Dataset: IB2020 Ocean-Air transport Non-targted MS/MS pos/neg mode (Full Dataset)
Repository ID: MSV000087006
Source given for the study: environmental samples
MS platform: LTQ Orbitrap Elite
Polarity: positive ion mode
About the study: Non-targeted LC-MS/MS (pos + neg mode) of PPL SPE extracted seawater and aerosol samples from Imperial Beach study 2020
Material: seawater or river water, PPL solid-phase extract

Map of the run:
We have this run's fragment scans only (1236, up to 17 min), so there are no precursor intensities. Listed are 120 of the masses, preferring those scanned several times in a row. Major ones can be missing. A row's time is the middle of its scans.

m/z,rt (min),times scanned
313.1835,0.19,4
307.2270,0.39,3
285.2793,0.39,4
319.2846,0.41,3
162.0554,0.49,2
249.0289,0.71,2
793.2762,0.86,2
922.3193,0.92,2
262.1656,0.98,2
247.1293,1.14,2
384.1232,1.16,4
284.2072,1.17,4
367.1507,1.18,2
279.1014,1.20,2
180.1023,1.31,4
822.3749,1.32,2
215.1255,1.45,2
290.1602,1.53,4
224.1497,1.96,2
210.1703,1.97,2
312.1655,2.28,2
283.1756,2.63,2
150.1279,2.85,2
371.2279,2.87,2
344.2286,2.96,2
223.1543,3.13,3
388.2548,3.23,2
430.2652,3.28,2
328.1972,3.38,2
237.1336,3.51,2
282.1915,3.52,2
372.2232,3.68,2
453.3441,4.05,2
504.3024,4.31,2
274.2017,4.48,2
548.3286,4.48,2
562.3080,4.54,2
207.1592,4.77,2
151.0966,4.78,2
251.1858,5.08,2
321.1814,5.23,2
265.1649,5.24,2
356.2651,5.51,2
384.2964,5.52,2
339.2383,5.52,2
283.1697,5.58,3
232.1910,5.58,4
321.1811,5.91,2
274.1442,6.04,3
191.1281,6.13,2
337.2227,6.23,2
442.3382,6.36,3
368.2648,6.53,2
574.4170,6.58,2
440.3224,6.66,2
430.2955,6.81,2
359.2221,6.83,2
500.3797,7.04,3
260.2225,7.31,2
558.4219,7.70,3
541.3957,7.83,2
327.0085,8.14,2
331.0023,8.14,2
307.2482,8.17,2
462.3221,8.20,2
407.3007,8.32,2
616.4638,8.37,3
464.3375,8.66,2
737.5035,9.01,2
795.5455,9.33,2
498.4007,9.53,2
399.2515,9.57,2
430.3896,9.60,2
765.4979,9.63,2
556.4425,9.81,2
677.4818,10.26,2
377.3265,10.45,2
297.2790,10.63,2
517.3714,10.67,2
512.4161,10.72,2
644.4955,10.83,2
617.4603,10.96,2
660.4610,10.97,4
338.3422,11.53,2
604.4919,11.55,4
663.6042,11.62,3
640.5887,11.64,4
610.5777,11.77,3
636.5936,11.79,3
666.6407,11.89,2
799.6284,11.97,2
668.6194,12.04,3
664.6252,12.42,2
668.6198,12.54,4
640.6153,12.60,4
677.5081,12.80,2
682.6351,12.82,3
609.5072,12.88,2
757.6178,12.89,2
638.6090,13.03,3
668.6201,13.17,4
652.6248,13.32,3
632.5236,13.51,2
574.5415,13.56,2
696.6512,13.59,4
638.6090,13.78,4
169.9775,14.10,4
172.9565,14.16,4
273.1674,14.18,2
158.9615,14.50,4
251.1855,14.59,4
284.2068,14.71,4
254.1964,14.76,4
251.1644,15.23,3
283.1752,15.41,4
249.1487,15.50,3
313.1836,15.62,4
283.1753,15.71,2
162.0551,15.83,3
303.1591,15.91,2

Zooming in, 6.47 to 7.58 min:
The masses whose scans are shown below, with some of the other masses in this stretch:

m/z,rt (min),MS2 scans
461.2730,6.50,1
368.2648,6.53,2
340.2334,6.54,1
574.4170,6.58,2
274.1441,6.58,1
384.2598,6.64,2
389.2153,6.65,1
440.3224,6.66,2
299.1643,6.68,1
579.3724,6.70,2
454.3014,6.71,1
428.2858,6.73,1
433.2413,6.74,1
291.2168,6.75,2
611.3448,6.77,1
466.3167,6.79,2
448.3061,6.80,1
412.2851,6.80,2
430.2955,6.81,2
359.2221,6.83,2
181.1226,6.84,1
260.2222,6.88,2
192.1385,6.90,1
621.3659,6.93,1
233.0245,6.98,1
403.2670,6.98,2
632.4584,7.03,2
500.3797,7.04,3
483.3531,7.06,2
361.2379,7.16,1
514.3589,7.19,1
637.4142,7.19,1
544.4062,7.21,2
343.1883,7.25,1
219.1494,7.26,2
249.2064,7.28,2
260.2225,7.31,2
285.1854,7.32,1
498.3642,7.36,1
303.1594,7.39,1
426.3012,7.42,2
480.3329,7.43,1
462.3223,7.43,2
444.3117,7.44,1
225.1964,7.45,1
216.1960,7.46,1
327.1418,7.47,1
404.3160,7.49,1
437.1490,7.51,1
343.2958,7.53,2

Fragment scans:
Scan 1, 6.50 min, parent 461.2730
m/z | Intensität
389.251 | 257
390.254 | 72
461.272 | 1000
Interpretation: [M+Na]+ of C21H42O9; a weak lead is CCCCCCOCCOCCOCCOCCOCCOCCOCCC(=O)O or something close to it. Estimated probability 0.51. Likely class: Carboxylic acids and derivatives.
Possible structures for C21H42O9 [M+Na]+ (probability): CCCCCCOCCOCCOCCOCCOCCOCCOCCC(=O)O, p=38%; CC(O)COC(C)COC(C)COC(C)COC(C)COC(C)COCCC(=O)O, p=17%; CC(O)COC(C)COC(C)COC(C)COC(C)COC(C)COC(C)C(=O)O (in silico), p=3%; other, p=42%
Peak formulas, by exact mass: 389.251 C20H37O7+; 461.272 C21H42NaO9+ (precursor)

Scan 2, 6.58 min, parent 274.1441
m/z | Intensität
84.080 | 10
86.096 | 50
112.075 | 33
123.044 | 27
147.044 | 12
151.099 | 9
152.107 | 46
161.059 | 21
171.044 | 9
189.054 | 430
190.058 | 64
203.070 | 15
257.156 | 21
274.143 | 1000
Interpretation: Tentatively O=C(C=CC=Cc1ccc(O)c(O)c1)N1CCCCC1 (C16H19NO3, [M+H]+). Estimated probability 0.65.
Possible structures for C16H19NO3 [M+H]+ (probability): O=C(C=CC=Cc1ccc(O)c(O)c1)N1CCCCC1, p=65%; other, p=35%
Peak formulas, by exact mass: 86.096 C5H12N+ (C11H8O3 lost); 112.075 C6H10NO+ (C10H10O2 lost); 123.044 C7H7O2+ (C9H13NO lost); 152.107 C9H14NO+ (C7H6O2 lost); 161.059 C10H9O2+ (C6H11NO lost); 189.054 C11H9O3+ (C5H11N lost); 274.143 C16H20NO3+ (precursor)

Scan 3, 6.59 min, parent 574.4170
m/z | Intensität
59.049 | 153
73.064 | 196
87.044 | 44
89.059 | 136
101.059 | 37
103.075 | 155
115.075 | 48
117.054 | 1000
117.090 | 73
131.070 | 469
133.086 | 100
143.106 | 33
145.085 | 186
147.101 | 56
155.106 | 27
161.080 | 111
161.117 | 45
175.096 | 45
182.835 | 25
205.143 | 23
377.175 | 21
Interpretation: Likely formula C27H56O11 ([M+NH4]+, ion C27H60NO11+). Estimated probability 0.83.
Peak formulas, by exact mass: 59.049 C3H7O+; 73.064 C4H9O+; 87.044 C4H7O2+; 89.059 C4H9O2+; 103.075 C5H11O2+; 115.075 C6H11O2+; 117.054 C5H9O3+; 117.090 C6H13O2+; 131.070 C6H11O3+; 133.086 C6H13O3+; 145.085 C7H13O3+; 147.101 C7H15O3+; 161.080 C7H13O4+; 161.117 C8H17O3+; 175.096 C8H15O4+

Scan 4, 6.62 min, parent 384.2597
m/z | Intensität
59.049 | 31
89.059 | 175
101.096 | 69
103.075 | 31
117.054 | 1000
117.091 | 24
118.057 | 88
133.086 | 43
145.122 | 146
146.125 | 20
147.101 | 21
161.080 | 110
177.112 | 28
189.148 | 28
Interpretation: Likely formula C17H34O8 ([M+NH4]+, ion C17H38NO8+). Estimated probability 0.96. Likely class: Carboxylic acids and derivatives.
Peak formulas, by exact mass: 89.059 C4H9O2+; 101.096 C6H13O+; 117.054 C5H9O3+; 133.086 C6H13O3+; 145.122 C8H17O2+; 161.080 C7H13O4+

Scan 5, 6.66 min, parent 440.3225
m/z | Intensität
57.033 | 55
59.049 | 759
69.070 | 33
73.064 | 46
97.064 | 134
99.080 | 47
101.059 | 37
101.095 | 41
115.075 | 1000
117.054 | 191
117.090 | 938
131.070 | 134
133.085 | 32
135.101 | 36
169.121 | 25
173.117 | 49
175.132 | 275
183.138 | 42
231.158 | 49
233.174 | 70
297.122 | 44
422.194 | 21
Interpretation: Likely formula C21H42O8 ([M+NH4]+, ion C21H46NO8+). Estimated probability 0.97. Likely class: Organooxygen compounds.
Possible structures for C21H42O8 [M+NH4]+ (probability): CC(O)COC(C)COC(C)COC(C)COC(C)COC(C)COCC1CO1 (in silico), p=10%; CC(=O)COC(C)COC(C)COC(C)COC(C)COC(C)COC(C)CO (in silico), p=3%; other, p=87%
Peak formulas, by exact mass: 57.033 C3H5O+; 59.049 C3H7O+; 73.064 C4H9O+; 97.064 C6H9O+; 99.080 C6H11O+; 101.095 C6H13O+; 115.075 C6H11O2+; 117.054 C5H9O3+; 117.090 C6H13O2+; 131.070 C6H11O3+; 173.117 C9H17O3+; 175.132 C9H19O3+; 183.138 C11H19O2+; 231.158 C12H23O4+; 233.174 C12H25O4+

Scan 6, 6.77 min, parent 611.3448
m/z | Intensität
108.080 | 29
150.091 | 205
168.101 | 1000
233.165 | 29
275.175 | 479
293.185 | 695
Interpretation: Ion formula C33H47N4O7+; adduct and structure open. Estimated probability 0.96. Likely class: Tetrapyrroles and derivatives. This scan alone may not settle the call.
Peak formulas, by exact mass: 150.091 C9H12NO+; 168.101 C9H14NO2+; 275.175 C16H23N2O2+; 293.185 C16H25N2O3+

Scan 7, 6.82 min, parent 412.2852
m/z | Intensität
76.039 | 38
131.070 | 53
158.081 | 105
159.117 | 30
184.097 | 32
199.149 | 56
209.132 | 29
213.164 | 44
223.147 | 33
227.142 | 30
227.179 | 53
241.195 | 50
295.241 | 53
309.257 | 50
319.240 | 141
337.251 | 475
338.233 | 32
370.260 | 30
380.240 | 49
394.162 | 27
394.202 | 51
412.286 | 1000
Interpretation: Mass differences fit C2H5NO2 to 337.251. Formula candidates: C26H38NO3+ 0.73. If right, neutral C26H37NO3, [M+H]+. If C26H38NO3+: fragments: 337.251 C24H33O+, 319.240 C24H31+, 309.257 C23H33+, 295.241 C22H31+, 241.195 C18H25+, 227.179 C17H23+, 227.142 C16H19O+, 223.147 C17H19+, 213.164 C16H21+, 209.132 C16H17+, 159.117 C12H15+, 158.081 C7H12NO3+, 131.070 C6H11O3+, 76.039 C2H6NO2+. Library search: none.

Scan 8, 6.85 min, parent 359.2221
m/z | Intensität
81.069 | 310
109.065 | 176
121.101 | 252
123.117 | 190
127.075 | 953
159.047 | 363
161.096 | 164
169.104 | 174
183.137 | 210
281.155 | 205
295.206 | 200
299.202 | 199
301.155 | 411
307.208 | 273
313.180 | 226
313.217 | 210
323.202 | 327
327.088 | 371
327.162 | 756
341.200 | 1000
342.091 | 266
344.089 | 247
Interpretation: Ion formula C22H31O4+; adduct and structure open. This scan alone may not settle the call.

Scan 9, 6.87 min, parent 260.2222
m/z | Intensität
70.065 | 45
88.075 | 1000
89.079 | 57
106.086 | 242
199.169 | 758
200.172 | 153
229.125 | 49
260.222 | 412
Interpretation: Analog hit: Lauryl diethanolamide | CCCCCCCCCCCC(=O)N(CCO)CCO | [M+H]+ | delta -28.0313 | -C2H4. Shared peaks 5, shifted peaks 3. So [M+H]+ of C14H29NO3. Probably C2H4 fewer (chain two carbons shorter); the site is not known. Treat the relationship as a lead only.
Peak formulas, by exact mass: 70.065 C4H8N+ (C10H22O3 lost); 88.075 C4H10NO+ (C10H20O2 lost); 106.086 C4H12NO2+ (C10H18O lost); 199.169 C12H23O2+ (C2H7NO lost); 260.222 C14H30NO3+ (precursor)

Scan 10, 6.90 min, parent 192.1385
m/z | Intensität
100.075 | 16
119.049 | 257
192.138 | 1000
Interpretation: Ion formula C12H18NO+; adduct and structure open. Estimated probability 1.00. Likely class: Benzene and substituted derivatives.
Peak formulas, by exact mass: 100.075 C5H10NO+ (C7H8 lost); 119.049 C8H7O+ (C4H11N lost); 192.138 C12H18NO+ (precursor)

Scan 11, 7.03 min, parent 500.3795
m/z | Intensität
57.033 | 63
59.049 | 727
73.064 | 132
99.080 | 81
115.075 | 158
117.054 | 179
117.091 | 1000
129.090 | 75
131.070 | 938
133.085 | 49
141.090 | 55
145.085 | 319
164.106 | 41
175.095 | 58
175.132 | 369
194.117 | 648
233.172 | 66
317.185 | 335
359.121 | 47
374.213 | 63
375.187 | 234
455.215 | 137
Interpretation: Ion formula C24H54NO9+; adduct and structure open. Estimated probability 0.98. Likely class: Organooxygen compounds.
Peak formulas, by exact mass: 57.033 C3H5O+; 59.049 C3H7O+; 73.064 C4H9O+; 99.080 C6H11O+; 115.075 C6H11O2+; 117.054 C5H9O3+; 117.091 C6H13O2+; 129.090 C7H13O2+; 131.070 C6H11O3+; 133.085 C6H13O3+; 141.090 C8H13O2+; 145.085 C7H13O3+; 164.106 C10H14NO+; 175.132 C9H19O3+; 194.117 C11H16NO2+

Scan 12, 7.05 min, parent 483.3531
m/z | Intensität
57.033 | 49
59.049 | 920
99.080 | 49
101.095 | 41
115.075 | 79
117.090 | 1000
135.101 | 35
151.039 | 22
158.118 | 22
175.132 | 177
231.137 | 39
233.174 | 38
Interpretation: Putatively PPG (8) (C24H50O9, [M+H]+): OC(C)COC(C)COC(C)COC(C)COC(C)COC(C)COC(C)COC(C)CO Regioisomers cannot be ruled out by MS2. Class: Organic oxygen compounds > Organooxygen compounds.
Peak formulas, by exact mass: 57.033 C3H5O+; 59.049 C3H7O+; 99.080 C6H11O+; 101.095 C6H13O+; 115.075 C6H11O2+; 117.090 C6H13O2+; 175.132 C9H19O3+; 233.174 C12H25O4+

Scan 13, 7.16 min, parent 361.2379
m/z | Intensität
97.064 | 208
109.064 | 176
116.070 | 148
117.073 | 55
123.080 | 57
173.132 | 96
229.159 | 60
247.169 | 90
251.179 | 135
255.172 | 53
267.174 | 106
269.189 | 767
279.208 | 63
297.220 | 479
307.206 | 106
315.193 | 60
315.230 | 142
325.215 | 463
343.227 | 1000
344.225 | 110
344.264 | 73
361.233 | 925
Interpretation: Mass differences fit H2O to 343.227, 2 H2O to 325.215, CH2O2 to 315.230, CH2O2 + H2O to 297.220. Low-mass fragments fit 173.132 C13H17+, 123.080 C8H11O+, 116.070 C5H10NO2+, 109.064 C7H9O+, 97.064 C6H9O+. No confident formula. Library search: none.

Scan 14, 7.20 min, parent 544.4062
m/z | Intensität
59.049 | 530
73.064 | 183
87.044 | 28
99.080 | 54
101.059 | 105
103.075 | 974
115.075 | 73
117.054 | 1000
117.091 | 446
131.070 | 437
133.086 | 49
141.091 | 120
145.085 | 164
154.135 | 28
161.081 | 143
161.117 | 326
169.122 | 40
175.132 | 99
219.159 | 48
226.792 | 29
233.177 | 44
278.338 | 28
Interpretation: Likely formula C26H54O10 ([M+NH4]+, ion C26H58NO10+). Estimated probability 0.93. Likely class: Organooxygen compounds.
Peak formulas, by exact mass: 59.049 C3H7O+; 73.064 C4H9O+; 99.080 C6H11O+; 101.059 C5H9O2+; 103.075 C5H11O2+; 115.075 C6H11O2+; 117.054 C5H9O3+; 117.091 C6H13O2+; 131.070 C6H11O3+; 133.086 C6H13O3+; 141.091 C8H13O2+; 145.085 C7H13O3+; 161.081 C7H13O4+; 161.117 C8H17O3+; 175.132 C9H19O3+; 219.159 C11H23O4+

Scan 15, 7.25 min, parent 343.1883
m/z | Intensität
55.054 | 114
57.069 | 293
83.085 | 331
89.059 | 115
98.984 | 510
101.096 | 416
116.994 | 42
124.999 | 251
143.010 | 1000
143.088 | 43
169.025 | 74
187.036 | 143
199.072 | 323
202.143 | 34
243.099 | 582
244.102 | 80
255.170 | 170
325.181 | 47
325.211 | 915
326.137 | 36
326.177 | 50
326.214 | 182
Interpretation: [M+H]+ of C14H31O7P; a weak lead is bis(2-butoxyethyl) 2-hydroxyethyl phosphate, CCCCOCCOP(=O)(OCCO)OCCOCCCC or something close to it. Estimated probability 0.52. Likely class: Organic phosphoric acids and derivatives.
Possible structures for C14H31O7P [M+H]+ (probability): bis(2-butoxyethyl) 2-hydroxyethyl phosphate, CCCCOCCOP(=O)(OCCO)OCCOCCCC, p=39%; CCCCOCCOCCOP(=O)(O)OCCOCCCC (in silico), p=4%; other, p=57%
Peak formulas, by exact mass: 55.054 C4H7+; 57.069 C4H9+; 83.085 C6H11+; 89.059 C4H9O2+; 98.984 H4O4P+; 101.096 C6H13O+; 124.999 C2H6O4P+; 143.010 C2H8O5P+; 169.025 C4H10O5P+ (C10H22O2 lost); 187.036 C4H12O6P+ (C10H20O lost); 199.072 C6H16O5P+ (C8H16O2 lost); 243.099 C8H20O6P+ (C6H12O lost)

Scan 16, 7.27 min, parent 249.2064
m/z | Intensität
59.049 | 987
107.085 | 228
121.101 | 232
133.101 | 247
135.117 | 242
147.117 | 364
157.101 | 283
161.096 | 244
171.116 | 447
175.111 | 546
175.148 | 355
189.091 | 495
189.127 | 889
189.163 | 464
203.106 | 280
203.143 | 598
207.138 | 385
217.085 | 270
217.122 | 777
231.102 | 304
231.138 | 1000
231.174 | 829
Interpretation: Tentative composition C13H29O4+. This spectrum alone may not be enough to confirm it.

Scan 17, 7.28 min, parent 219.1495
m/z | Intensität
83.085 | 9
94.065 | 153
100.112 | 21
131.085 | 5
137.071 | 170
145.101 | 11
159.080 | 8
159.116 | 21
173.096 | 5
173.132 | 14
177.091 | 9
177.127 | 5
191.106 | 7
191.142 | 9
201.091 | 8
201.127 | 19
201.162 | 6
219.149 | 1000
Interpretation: Likely 1-cyclohexyl-3-phenylurea, O=C(Nc1ccccc1)NC1CCCCC1 (C13H18N2O, [M+H]+). Estimated probability 0.76. Likely class: Benzene and substituted derivatives.
Possible structures for C13H18N2O [M+H]+ (probability): 1-cyclohexyl-3-phenylurea, O=C(Nc1ccccc1)NC1CCCCC1, p=76%; other, p=24%
Peak formulas, by exact mass: 83.085 C6H11+ (C7H8N2O lost); 94.065 C6H8N+ (C7H11NO lost); 100.112 C6H14N+ (C7H5NO lost); 137.071 C7H9N2O+ (C6H10 lost); 145.101 C11H13+ (C2H6N2O lost); 159.080 C11H11O+ (C2H8N2 lost); 159.116 C12H15+ (CH4N2O lost); 219.149 C13H19N2O+ (precursor)

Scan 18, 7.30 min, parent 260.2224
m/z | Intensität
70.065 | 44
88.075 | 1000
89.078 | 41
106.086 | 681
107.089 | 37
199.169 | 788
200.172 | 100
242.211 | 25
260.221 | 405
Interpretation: Likely N,N-bis(2-hydroxyethyl)decanamide, CCCCCCCCCC(=O)N(CCO)CCO (C14H29NO3, [M+H]+). Estimated probability 0.77. Likely class: Fatty Acyls.
Possible structures for C14H29NO3 [M+H]+ (probability): N,N-bis(2-hydroxyethyl)decanamide, CCCCCCCCCC(=O)N(CCO)CCO, p=77%; other, p=23%
Peak formulas, by exact mass: 70.065 C4H8N+ (C10H22O3 lost); 88.075 C4H10NO+ (C10H20O2 lost); 106.086 C4H12NO2+ (piece *N(CCO)CCO); 199.169 C12H23O2+ (C2H7NO lost); 260.221 C14H30NO3+ (precursor)

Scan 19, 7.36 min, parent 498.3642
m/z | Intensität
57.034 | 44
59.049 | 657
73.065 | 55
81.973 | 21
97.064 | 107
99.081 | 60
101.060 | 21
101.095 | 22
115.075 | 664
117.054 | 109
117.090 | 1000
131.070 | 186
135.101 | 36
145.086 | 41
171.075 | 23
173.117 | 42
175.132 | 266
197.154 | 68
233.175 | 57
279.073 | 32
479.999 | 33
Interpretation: Likely formula C24H48O9 ([M+NH4]+, ion C24H52NO9+). This scan alone may not settle the call. Estimated probability 0.80.
Peak formulas, by exact mass: 57.034 C3H5O+; 59.049 C3H7O+; 73.065 C4H9O+; 97.064 C6H9O+; 99.081 C6H11O+; 115.075 C6H11O2+; 117.054 C5H9O3+; 117.090 C6H13O2+; 131.070 C6H11O3+; 145.086 C7H13O3+; 173.117 C9H17O3+; 175.132 C9H19O3+

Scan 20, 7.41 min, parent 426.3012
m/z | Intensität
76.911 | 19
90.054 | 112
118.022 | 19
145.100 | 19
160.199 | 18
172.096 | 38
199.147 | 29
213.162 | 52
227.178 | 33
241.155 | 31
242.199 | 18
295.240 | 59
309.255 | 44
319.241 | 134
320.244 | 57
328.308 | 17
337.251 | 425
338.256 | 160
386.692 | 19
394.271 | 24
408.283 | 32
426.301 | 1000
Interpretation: Likely formula C27H43NO5 ([M+H-2H2O]+, ion C27H40NO3+). Estimated probability 0.82. Likely class: Steroids and steroid derivatives.
Peak formulas, by exact mass: 90.054 C3H8NO2+; 145.100 C11H13+; 172.096 C8H14NO3+; 199.147 C15H19+; 227.178 C17H23+ (C10H17NO3 lost); 295.240 C22H31+ (C5H9NO3 lost); 319.241 C24H31+ (C3H9NO3 lost); 337.251 C24H33O+ (C3H7NO2 lost); 426.301 C27H40NO3+ (precursor)

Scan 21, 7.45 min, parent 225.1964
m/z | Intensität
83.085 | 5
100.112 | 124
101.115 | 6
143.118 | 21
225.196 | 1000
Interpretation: [M+H]+ of C13H24N2O: Dicyclohexylurea, O=C(NC1CCCCC1)NC1CCCCC1. Estimated probability 0.98. Likely class: Organic carbonic acids and derivatives.
Possible structures for C13H24N2O [M+H]+ (probability): Dicyclohexylurea, O=C(NC1CCCCC1)NC1CCCCC1, p=98%; other, p=2%
Peak formulas, by exact mass: 83.085 C6H11+ (piece *C1CCCCC1); 100.112 C6H14N+ (piece *NC1CCCCC1); 143.118 C7H15N2O+ (piece *NC(=O)NC1CCCCC1); 225.196 C13H25N2O+ (precursor)

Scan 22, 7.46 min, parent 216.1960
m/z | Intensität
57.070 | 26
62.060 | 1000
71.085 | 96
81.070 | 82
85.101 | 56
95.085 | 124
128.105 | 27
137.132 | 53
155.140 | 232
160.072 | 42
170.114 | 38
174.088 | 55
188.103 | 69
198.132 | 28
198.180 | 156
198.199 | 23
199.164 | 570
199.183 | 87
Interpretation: Likely formula C12H25NO2 ([M+H]+, ion C12H26NO2+). This scan alone may not settle the call. Estimated probability 0.90.
Possible structures for C12H25NO2 [M+H]+ (probability): NAE 10:0, CCCCCCCCCC(=O)NCCO, p=39%; 2-aminoethyl decanoate, CCCCCCCCCC(=O)OCCN, p=8%; other, p=53%
Peak formulas, by exact mass: 62.060 C2H8NO+ (C10H18O lost); 71.085 C5H11+ (C7H15NO2 lost); 81.070 C6H9+; 85.101 C6H13+ (C6H13NO2 lost); 95.085 C7H11+; 137.132 C10H17+

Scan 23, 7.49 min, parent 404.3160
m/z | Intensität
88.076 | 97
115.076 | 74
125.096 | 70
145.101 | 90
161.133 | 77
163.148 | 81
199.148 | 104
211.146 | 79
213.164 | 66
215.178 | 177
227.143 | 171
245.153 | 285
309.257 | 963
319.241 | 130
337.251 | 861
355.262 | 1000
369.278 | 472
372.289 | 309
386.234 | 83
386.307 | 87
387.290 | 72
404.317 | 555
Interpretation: [M+H]+ of C25H41NO3; a weak lead is COC(=O)CCC(C)C1CCC2C3CCC4CC(N)CCC4(C)C3CC(=O)C12C or something close to it. Estimated probability 0.51. Likely class: Steroids and steroid derivatives.
Possible structures (probability): COC(=O)CCC(C)C1CCC2C3CCC4CC(N)CCC4(C)C3CC(=O)C12C as [M+H]+, p=32%; COC(=O)CCC(C)C1CCC2C3CCC4CCCCC4(C)C3=CC(=O)C12C as [M+NH4]+, p=9%; other, p=59%
Peak formulas, by exact mass: 88.076 C4H10NO+; 125.096 C8H13O+; 145.101 C11H13+; 163.148 C12H19+; 199.148 C15H19+; 215.178 C16H23+ (C9H19NO3 lost); 245.153 C16H21O2+ (C9H21NO lost); 309.257 C23H33+; 319.241 C24H31+; 337.251 C24H33O+; 355.262 C24H35O2+; 369.278 C25H37O2+ (H2O + NH3 lost); 372.289 C24H38NO2+ (CH4O lost); 404.317 C25H42NO3+ (precursor)

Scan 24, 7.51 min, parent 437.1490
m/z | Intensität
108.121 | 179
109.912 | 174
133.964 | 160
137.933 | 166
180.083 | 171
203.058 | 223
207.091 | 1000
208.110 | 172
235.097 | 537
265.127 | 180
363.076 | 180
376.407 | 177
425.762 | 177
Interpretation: Losartan carboxylic acid, CCCCc1nc(Cl)c(C(=O)O)n1Cc1ccc(-c2ccccc2-c2nn[nH]n2)cc1 or a close isomer (C22H21ClN6O2, [M+H]+). Estimated probability 1.00. Likely class: Azoles.
Possible structures for C22H21ClN6O2 [M+H]+ (probability): Losartan carboxylic acid, CCCCc1nc(Cl)c(C(=O)O)n1Cc1ccc(-c2ccccc2-c2nn[nH]n2)cc1, p=39%; other, p=61%
Peak formulas, by exact mass: 203.058 C8H12ClN2O2+; 207.091 C14H11N2+; 235.097 C14H11N4+; 363.076 C20H14ClN3O2+•

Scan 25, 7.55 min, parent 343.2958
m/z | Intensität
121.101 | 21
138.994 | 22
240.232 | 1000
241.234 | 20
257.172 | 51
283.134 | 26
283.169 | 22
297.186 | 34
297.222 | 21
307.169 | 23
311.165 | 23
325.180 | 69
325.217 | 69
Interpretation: Ion formula C19H39N2O3+; adduct and structure open. Estimated probability 1.00. Likely class: Carboxylic acids and derivatives.
Peak formulas, by exact mass: 240.232 C15H30NO+ (C4H9NO2 lost)

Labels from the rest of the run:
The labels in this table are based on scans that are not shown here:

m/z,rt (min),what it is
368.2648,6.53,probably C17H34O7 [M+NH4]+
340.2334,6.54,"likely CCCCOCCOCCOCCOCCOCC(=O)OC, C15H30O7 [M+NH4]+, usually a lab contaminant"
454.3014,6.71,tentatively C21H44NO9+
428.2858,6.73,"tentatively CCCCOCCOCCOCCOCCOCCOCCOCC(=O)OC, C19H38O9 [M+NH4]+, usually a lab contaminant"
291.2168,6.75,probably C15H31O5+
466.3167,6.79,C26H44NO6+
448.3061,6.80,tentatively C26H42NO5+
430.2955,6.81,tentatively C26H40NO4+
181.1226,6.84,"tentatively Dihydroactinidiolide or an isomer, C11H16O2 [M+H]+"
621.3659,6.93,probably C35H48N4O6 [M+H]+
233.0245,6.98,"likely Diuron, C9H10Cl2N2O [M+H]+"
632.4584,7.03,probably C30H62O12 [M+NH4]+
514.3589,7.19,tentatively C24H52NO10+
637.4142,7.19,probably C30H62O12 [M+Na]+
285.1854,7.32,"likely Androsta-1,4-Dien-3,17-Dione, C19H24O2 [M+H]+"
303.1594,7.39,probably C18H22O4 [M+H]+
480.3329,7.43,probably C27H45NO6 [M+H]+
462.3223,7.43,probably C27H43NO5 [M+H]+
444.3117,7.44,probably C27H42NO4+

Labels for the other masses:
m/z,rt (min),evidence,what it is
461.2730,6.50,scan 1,"tentatively CCCCCCOCCOCCOCCOCCOCCOCCOCCC(=O)O or an isomer, C21H42O9 [M+Na]+, usually a lab contaminant"
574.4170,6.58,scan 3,probably C27H56O11 [M+NH4]+
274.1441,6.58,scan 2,"tentatively O=C(C=CC=Cc1ccc(O)c(O)c1)N1CCCCC1, C16H19NO3 [M+H]+"
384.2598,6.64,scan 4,"probably C17H34O8 [M+NH4]+, in a PEG-type series, so probably a contaminant"
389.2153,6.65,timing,"probably [M+Na]+ of the molecule that gives 384.2598 (C17H34O8), in a PEG-type series, so probably a contaminant"
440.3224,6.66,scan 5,probably C21H42O8 [M+NH4]+
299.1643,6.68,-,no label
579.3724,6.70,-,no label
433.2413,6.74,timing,"probably [M+Na]+ of the molecule that gives 428.2858 (tentatively CCCCOCCOCCOCCOCCOCCOCCOCC(=O)OC), usually a lab contaminant"
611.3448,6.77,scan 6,probably C33H47N4O7+
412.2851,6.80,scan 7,no label
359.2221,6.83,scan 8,probably C22H31O4+
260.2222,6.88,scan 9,probably C14H29NO3 [M+H]+
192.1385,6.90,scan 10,C12H18NO+
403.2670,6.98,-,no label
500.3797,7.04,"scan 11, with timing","probably [M+NH4]+ of the molecule that gives 483.3531 (putatively PPG (8)), usually a lab contaminant"
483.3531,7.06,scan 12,"putatively PPG (8), C24H50O9 [M+H]+, usually a lab contaminant"
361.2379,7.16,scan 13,no label
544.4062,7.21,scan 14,probably C26H54O10 [M+NH4]+
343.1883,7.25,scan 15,"tentatively bis(2-butoxyethyl) 2-hydroxyethyl phosphate or an isomer, C14H31O7P [M+H]+, usually a lab contaminant"
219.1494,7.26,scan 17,"likely 1-cyclohexyl-3-phenylurea, C13H18N2O [M+H]+"
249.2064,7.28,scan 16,tentatively C13H29O4+
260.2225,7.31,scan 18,"likely N,N-bis(2-hydroxyethyl)decanamide, C14H29NO3 [M+H]+, usually a lab contaminant"
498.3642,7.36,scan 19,probably C24H48O9 [M+NH4]+
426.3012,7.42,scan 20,probably C27H43NO5 [M+H-2H2O]+
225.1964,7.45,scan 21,"Dicyclohexylurea, C13H24N2O [M+H]+, usually a lab contaminant"
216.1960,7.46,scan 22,probably C12H25NO2 [M+H]+
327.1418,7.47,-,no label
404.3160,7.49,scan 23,"tentatively COC(=O)CCC(C)C1CCC2C3CCC4CC(N)CCC4(C)C3CC(=O)C12C or an isomer, C25H41NO3 [M+H]+"
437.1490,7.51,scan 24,"Losartan carboxylic acid or an isomer, C22H21ClN6O2 [M+H]+"
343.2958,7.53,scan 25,C19H39N2O3+

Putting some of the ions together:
- At 6.64 min, 2 masses probably come from one molecule, C17H34O8, in a PEG-type series, so probably a contaminant: 384.2598 [M+NH4]+ and 389.2153 [M+Na]+.
- At 6.73 min, 2 masses probably come from one molecule, tentatively CCCCOCCOCCOCCOCCOCCOCCOCC(=O)OC (C19H38O9), usually a lab contaminant: 428.2858 [M+NH4]+ and 433.2413 [M+Na]+.
- At 7.06 min, 2 masses probably come from one molecule, putatively PPG (8) (C24H50O9), usually a lab contaminant: 483.3531 [M+H]+ and 500.3797 [M+NH4]+.